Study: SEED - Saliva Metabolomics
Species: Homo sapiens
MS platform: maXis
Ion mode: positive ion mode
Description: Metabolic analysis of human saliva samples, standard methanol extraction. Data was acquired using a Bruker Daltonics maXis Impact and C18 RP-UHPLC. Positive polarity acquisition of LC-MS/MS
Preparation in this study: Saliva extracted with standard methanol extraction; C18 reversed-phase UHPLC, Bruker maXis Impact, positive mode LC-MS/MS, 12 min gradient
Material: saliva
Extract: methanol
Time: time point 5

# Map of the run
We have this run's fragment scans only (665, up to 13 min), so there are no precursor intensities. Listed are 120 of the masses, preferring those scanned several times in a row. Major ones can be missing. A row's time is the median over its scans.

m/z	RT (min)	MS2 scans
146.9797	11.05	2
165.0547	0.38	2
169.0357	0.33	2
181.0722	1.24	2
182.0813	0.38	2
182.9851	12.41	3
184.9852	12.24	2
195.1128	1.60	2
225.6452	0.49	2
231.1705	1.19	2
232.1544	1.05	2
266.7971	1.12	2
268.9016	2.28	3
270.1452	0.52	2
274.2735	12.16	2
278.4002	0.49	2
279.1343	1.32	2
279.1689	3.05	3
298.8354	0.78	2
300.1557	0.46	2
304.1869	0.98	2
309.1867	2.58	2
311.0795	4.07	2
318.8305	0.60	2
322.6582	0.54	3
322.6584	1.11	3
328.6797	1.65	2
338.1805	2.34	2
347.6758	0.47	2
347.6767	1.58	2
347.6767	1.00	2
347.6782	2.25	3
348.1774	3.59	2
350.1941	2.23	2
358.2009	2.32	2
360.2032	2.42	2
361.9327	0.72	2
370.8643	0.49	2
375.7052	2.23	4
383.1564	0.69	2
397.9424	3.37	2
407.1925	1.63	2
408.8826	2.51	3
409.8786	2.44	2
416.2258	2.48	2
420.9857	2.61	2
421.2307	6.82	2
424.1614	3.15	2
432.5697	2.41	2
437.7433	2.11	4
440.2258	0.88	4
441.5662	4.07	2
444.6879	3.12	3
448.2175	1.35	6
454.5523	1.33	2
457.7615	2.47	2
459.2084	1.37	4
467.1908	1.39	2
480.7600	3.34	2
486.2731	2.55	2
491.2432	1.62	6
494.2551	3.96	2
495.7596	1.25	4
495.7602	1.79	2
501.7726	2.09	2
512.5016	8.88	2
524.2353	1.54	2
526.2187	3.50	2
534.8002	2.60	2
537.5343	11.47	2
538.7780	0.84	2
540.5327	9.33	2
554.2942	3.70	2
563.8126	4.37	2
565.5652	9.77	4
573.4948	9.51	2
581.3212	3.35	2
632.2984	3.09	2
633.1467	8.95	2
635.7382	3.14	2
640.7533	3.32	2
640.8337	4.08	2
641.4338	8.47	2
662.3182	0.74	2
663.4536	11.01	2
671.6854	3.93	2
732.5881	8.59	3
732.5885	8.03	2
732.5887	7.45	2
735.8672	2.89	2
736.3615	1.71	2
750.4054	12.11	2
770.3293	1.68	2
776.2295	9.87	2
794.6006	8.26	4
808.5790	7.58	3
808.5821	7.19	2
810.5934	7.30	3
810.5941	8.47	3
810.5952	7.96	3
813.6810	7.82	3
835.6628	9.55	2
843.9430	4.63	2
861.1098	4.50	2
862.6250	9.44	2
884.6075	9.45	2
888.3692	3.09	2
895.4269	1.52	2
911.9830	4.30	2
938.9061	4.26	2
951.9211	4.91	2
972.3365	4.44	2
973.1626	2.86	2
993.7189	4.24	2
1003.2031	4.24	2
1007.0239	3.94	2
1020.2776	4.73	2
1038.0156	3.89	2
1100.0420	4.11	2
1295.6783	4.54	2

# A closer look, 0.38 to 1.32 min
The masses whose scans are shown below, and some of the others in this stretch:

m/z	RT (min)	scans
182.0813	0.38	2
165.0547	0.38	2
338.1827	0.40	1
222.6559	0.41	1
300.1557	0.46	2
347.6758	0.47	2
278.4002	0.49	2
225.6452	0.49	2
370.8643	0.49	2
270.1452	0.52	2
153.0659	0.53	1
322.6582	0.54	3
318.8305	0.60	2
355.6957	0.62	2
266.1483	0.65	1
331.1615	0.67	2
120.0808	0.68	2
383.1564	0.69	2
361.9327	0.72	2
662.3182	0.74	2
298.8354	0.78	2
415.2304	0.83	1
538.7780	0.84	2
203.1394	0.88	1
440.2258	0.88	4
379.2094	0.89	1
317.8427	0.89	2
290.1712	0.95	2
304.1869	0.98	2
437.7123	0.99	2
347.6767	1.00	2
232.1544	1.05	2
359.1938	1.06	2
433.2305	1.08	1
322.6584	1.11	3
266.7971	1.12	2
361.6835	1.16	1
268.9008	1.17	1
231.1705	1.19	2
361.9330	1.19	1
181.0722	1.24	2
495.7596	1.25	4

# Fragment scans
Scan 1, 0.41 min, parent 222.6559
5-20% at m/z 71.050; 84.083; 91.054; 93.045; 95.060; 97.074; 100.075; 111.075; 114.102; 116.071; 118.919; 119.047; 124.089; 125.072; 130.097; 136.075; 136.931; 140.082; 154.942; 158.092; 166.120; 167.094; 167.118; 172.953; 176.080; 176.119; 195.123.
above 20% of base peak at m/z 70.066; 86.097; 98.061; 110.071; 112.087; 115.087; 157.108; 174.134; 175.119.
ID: No confident match or formula.

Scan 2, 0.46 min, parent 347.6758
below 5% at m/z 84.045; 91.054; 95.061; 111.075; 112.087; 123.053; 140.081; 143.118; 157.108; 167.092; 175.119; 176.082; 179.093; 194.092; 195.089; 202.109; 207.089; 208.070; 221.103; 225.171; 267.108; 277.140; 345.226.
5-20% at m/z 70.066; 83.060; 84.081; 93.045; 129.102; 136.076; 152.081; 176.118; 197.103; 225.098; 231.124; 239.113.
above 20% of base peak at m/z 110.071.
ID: Low-mass fragments fit 84.081 C5H10N+, 70.066 C4H8N+.

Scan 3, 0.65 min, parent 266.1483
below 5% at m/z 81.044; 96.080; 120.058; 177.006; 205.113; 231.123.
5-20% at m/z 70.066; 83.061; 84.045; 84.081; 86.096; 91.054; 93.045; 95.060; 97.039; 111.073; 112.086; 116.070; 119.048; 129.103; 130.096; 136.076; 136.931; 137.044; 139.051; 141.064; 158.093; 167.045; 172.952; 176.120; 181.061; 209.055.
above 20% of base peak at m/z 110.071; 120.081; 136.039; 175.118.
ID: Best ion formula, uncertain: C13H20N3O3+. Another ion of the same compound would help confirm this.
Peaks:
  70.066 = C4H8N+
  81.044 = C4H5N2+
  83.061 = C4H7N2+
  84.045 = C4H6NO+
  84.081 = C5H10N+
  86.096 = C5H12N+
  91.054 = C7H7+
  93.045 = C5H5N2+
  95.060 = C5H7N2+
  96.080 = C6H10N+
  97.039 = C4H5N2O+
  110.071 = C5H8N3+
  112.086 = C5H10N3+
  116.070 = C5H10NO2+
  119.048 = C8H7O+
  130.096 = C5H12N3O+
  136.039 = C7H6NO2+
  136.076 = C8H10NO+
  139.051 = C6H7N2O2+
  141.064 = C6H9N2O2+
  158.093 = C6H12N3O2+
  167.045 = C7H7N2O3+
  181.061 = C8H9N2O3+

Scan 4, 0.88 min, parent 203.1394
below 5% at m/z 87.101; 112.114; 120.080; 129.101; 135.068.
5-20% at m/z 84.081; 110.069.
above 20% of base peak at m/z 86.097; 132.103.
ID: C9H19N2O3+; most likely C9H18N2O3 as [M+H]+. No structure assigned. Likely class: Carboxylic acids and derivatives. A better scan would help confirm this.
Peaks:
  84.081 = C5H10N+
  86.097 = C5H12N+
  132.103 = C6H14NO2+
Chance of each structure for C9H18N2O3 [M+H]+:
  Ala-Leu, CC(C)CC(NC(=O)C(C)N)C(=O)O, p=43%
  Ala-Ile, CCC(C)C(NC(=O)C(C)N)C(=O)O, p=8%
  something else, p=49%

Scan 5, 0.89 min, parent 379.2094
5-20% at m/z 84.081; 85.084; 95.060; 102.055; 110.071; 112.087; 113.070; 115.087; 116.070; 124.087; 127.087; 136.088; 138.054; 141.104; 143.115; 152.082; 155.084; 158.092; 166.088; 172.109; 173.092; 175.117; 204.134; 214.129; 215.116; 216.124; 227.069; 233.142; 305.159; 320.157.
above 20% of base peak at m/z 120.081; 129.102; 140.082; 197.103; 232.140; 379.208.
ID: [M+H]+ of C17H26N6O4; a weak lead is Gly-Arg-Phe, NCC(=O)NC(CCCN=C(N)N)C(=O)NC(Cc1ccccc1)C(=O)O or something close to it. Likely class: Polypeptides.
Peaks:
  84.081 = C5H10N+
  95.060 = C5H7N2+
  102.055 = C4H8NO2+
  110.071 = C5H8N3+
  112.087 = C5H10N3+
  113.070 = C5H9N2O+
  115.087 = C5H11N2O+
  116.070 = C5H10NO2+
  124.087 = C6H10N3+
  127.087 = C6H11N2O+
  140.082 = C6H10N3O+
  152.082 = C7H10N3O+
  155.084 = C12H11+
  158.092 = C6H12N3O2+
  172.109 = C7H14N3O2+
  173.092 = C7H13N2O3+
  175.117 = C6H15N4O2+
  197.103 = C8H13N4O2+
  204.134 = C8H18N3O3+
  214.129 = C8H16N5O2+
  232.140 = C8H18N5O3+
  305.159 = C15H21N4O3+
  320.157 = C16H22N3O4+
  379.208 = precursor
Chance of each structure for C17H26N6O4 [M+H]+:
  Gly-Arg-Phe, NCC(=O)NC(CCCN=C(N)N)C(=O)NC(Cc1ccccc1)C(=O)O, p=40%
  something else, p=60%

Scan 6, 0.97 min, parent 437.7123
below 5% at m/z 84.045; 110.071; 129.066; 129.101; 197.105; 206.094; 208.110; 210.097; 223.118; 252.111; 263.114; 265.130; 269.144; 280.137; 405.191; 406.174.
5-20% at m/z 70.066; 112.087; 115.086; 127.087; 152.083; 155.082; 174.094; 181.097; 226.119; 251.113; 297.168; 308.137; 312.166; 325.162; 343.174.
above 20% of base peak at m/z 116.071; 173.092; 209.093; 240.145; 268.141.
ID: Low-mass fragments fit 116.071 C5H10NO2+, 115.086 C5H11N2O+, 70.066 C4H8N+.

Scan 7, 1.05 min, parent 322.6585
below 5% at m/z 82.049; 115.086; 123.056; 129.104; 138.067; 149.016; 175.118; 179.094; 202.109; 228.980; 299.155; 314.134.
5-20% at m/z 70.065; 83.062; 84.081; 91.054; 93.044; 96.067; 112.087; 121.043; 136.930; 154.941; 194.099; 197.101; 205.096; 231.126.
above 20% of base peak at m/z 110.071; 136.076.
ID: Low-mass fragments fit 84.081 C5H10N+, 83.062 C4H7N2+, 70.065 C4H8N+.

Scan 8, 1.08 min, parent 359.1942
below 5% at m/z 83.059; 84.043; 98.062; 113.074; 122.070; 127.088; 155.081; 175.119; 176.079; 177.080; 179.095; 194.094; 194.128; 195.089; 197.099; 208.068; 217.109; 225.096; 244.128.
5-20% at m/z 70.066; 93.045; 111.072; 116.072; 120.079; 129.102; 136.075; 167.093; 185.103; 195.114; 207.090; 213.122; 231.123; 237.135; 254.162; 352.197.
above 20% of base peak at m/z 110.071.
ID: Ranked ion formulas (unconfirmed): C20H27N2O4+, score 0.27. Low-mass fragments fit 116.072 C5H10NO2+, 70.066 C4H8N+.

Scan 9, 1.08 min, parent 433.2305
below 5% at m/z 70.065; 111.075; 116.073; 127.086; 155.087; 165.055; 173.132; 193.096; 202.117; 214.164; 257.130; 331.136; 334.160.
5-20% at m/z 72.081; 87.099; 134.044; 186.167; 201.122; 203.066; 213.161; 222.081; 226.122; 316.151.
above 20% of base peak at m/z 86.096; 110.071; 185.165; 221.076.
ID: Ranked ion formulas (unconfirmed): C23H33N2O6+, score 0.19. Low-mass fragments fit 86.096 C5H12N+, 72.081 C4H10N+. Possible markers: 86.096 (leucine or isoleucine immonium).

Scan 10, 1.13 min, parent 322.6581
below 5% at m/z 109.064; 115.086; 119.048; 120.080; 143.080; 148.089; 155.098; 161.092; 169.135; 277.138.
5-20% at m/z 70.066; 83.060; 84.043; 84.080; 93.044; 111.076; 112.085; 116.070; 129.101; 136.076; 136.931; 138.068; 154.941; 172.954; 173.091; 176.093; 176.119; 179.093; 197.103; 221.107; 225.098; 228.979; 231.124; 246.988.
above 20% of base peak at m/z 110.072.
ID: Low-mass fragments fit 116.070 C5H10NO2+, 84.080 C5H10N+, 70.066 C4H8N+.

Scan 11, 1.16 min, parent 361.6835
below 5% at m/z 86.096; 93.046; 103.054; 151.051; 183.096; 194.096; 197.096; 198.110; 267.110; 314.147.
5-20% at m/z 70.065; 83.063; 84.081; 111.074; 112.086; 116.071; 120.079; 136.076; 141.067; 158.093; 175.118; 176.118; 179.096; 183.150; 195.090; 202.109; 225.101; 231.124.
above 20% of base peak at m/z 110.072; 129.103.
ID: Low-mass fragments fit 116.071 C5H10NO2+, 84.081 C5H10N+, 70.065 C4H8N+. Possible markers: 84.081 (lysine or pipecolate immonium).

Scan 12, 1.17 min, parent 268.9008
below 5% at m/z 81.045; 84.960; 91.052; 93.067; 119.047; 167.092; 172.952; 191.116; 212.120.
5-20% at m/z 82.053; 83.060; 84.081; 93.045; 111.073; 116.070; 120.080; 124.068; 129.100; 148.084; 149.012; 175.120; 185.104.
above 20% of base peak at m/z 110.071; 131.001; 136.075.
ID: Unassigned.

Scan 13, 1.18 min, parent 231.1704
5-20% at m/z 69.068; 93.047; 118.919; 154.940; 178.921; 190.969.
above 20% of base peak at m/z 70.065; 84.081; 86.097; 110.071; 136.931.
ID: Best ion formula, uncertain: C11H23N2O3+. Likely class: Carboxylic acids and derivatives.
Peaks:
  70.065 = C4H8N+
  84.081 = C5H10N+
  86.097 = C5H12N+

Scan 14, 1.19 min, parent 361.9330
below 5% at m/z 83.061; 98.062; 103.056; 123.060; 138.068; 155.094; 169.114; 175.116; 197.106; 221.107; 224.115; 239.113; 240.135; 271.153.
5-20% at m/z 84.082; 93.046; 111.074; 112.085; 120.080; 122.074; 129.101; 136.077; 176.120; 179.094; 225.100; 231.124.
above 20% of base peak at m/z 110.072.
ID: Ranked ion formulas (unconfirmed): C13H11BrCl2NO2+, score 0.08. Low-mass fragments fit 84.082 C5H10N+.

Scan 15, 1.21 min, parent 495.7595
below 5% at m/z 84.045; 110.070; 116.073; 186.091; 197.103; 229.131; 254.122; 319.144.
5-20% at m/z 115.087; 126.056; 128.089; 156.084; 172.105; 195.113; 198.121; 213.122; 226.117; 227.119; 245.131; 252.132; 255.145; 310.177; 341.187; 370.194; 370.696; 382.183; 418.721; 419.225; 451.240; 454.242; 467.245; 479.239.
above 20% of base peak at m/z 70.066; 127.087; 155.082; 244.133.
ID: Low-mass fragments fit 115.087 C5H11N2O+, 70.066 C4H8N+. Possible markers: 70.066 (proline immonium).

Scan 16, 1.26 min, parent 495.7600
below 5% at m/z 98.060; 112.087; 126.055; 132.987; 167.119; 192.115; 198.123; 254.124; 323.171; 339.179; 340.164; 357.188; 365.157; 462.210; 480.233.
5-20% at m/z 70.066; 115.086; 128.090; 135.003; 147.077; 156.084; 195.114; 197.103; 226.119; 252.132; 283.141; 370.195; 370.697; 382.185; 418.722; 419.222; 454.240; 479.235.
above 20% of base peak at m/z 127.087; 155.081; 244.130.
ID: Low-mass fragments fit 115.086 C5H11N2O+, 70.066 C4H8N+. Possible markers: 70.066 (proline immonium).

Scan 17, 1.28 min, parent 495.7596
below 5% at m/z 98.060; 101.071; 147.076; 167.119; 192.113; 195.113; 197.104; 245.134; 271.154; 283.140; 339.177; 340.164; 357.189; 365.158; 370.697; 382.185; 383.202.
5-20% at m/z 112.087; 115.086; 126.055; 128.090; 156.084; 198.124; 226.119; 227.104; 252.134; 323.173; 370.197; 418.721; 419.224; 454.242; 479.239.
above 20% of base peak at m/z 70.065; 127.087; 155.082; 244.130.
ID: Low-mass fragments fit 115.086 C5H11N2O+, 70.065 C4H8N+. Possible markers: 70.065 (proline immonium).

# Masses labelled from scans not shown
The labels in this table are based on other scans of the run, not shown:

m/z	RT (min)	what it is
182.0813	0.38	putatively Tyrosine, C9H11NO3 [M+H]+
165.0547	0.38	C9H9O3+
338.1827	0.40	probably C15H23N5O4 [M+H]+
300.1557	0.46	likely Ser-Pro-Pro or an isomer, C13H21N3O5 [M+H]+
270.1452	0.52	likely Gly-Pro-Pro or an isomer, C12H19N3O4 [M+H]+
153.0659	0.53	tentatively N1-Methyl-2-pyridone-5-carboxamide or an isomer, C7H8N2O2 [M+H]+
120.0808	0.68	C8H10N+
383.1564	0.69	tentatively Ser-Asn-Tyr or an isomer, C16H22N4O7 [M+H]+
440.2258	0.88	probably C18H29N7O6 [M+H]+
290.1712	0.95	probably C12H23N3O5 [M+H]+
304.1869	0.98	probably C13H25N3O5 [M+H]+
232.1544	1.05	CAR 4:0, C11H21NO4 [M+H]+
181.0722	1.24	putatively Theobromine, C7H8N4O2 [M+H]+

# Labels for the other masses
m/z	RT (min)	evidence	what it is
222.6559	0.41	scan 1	not assigned
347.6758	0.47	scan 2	not assigned
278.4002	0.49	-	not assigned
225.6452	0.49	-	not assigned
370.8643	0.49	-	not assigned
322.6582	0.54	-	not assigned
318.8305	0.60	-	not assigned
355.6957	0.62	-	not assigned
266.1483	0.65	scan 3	tentatively C13H20N3O3+
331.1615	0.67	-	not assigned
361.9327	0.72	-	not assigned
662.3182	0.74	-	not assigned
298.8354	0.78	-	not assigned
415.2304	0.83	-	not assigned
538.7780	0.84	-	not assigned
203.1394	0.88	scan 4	probably C9H18N2O3 [M+H]+
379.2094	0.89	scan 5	tentatively Gly-Arg-Phe or an isomer, C17H26N6O4 [M+H]+
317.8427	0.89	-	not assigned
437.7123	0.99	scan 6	not assigned
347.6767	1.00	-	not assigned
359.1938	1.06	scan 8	not assigned
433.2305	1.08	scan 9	not assigned
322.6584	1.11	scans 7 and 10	not assigned
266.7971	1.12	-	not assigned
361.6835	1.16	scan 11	not assigned
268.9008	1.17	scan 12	not assigned
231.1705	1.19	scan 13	tentatively C11H23N2O3+
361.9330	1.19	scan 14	not assigned
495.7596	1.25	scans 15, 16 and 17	not assigned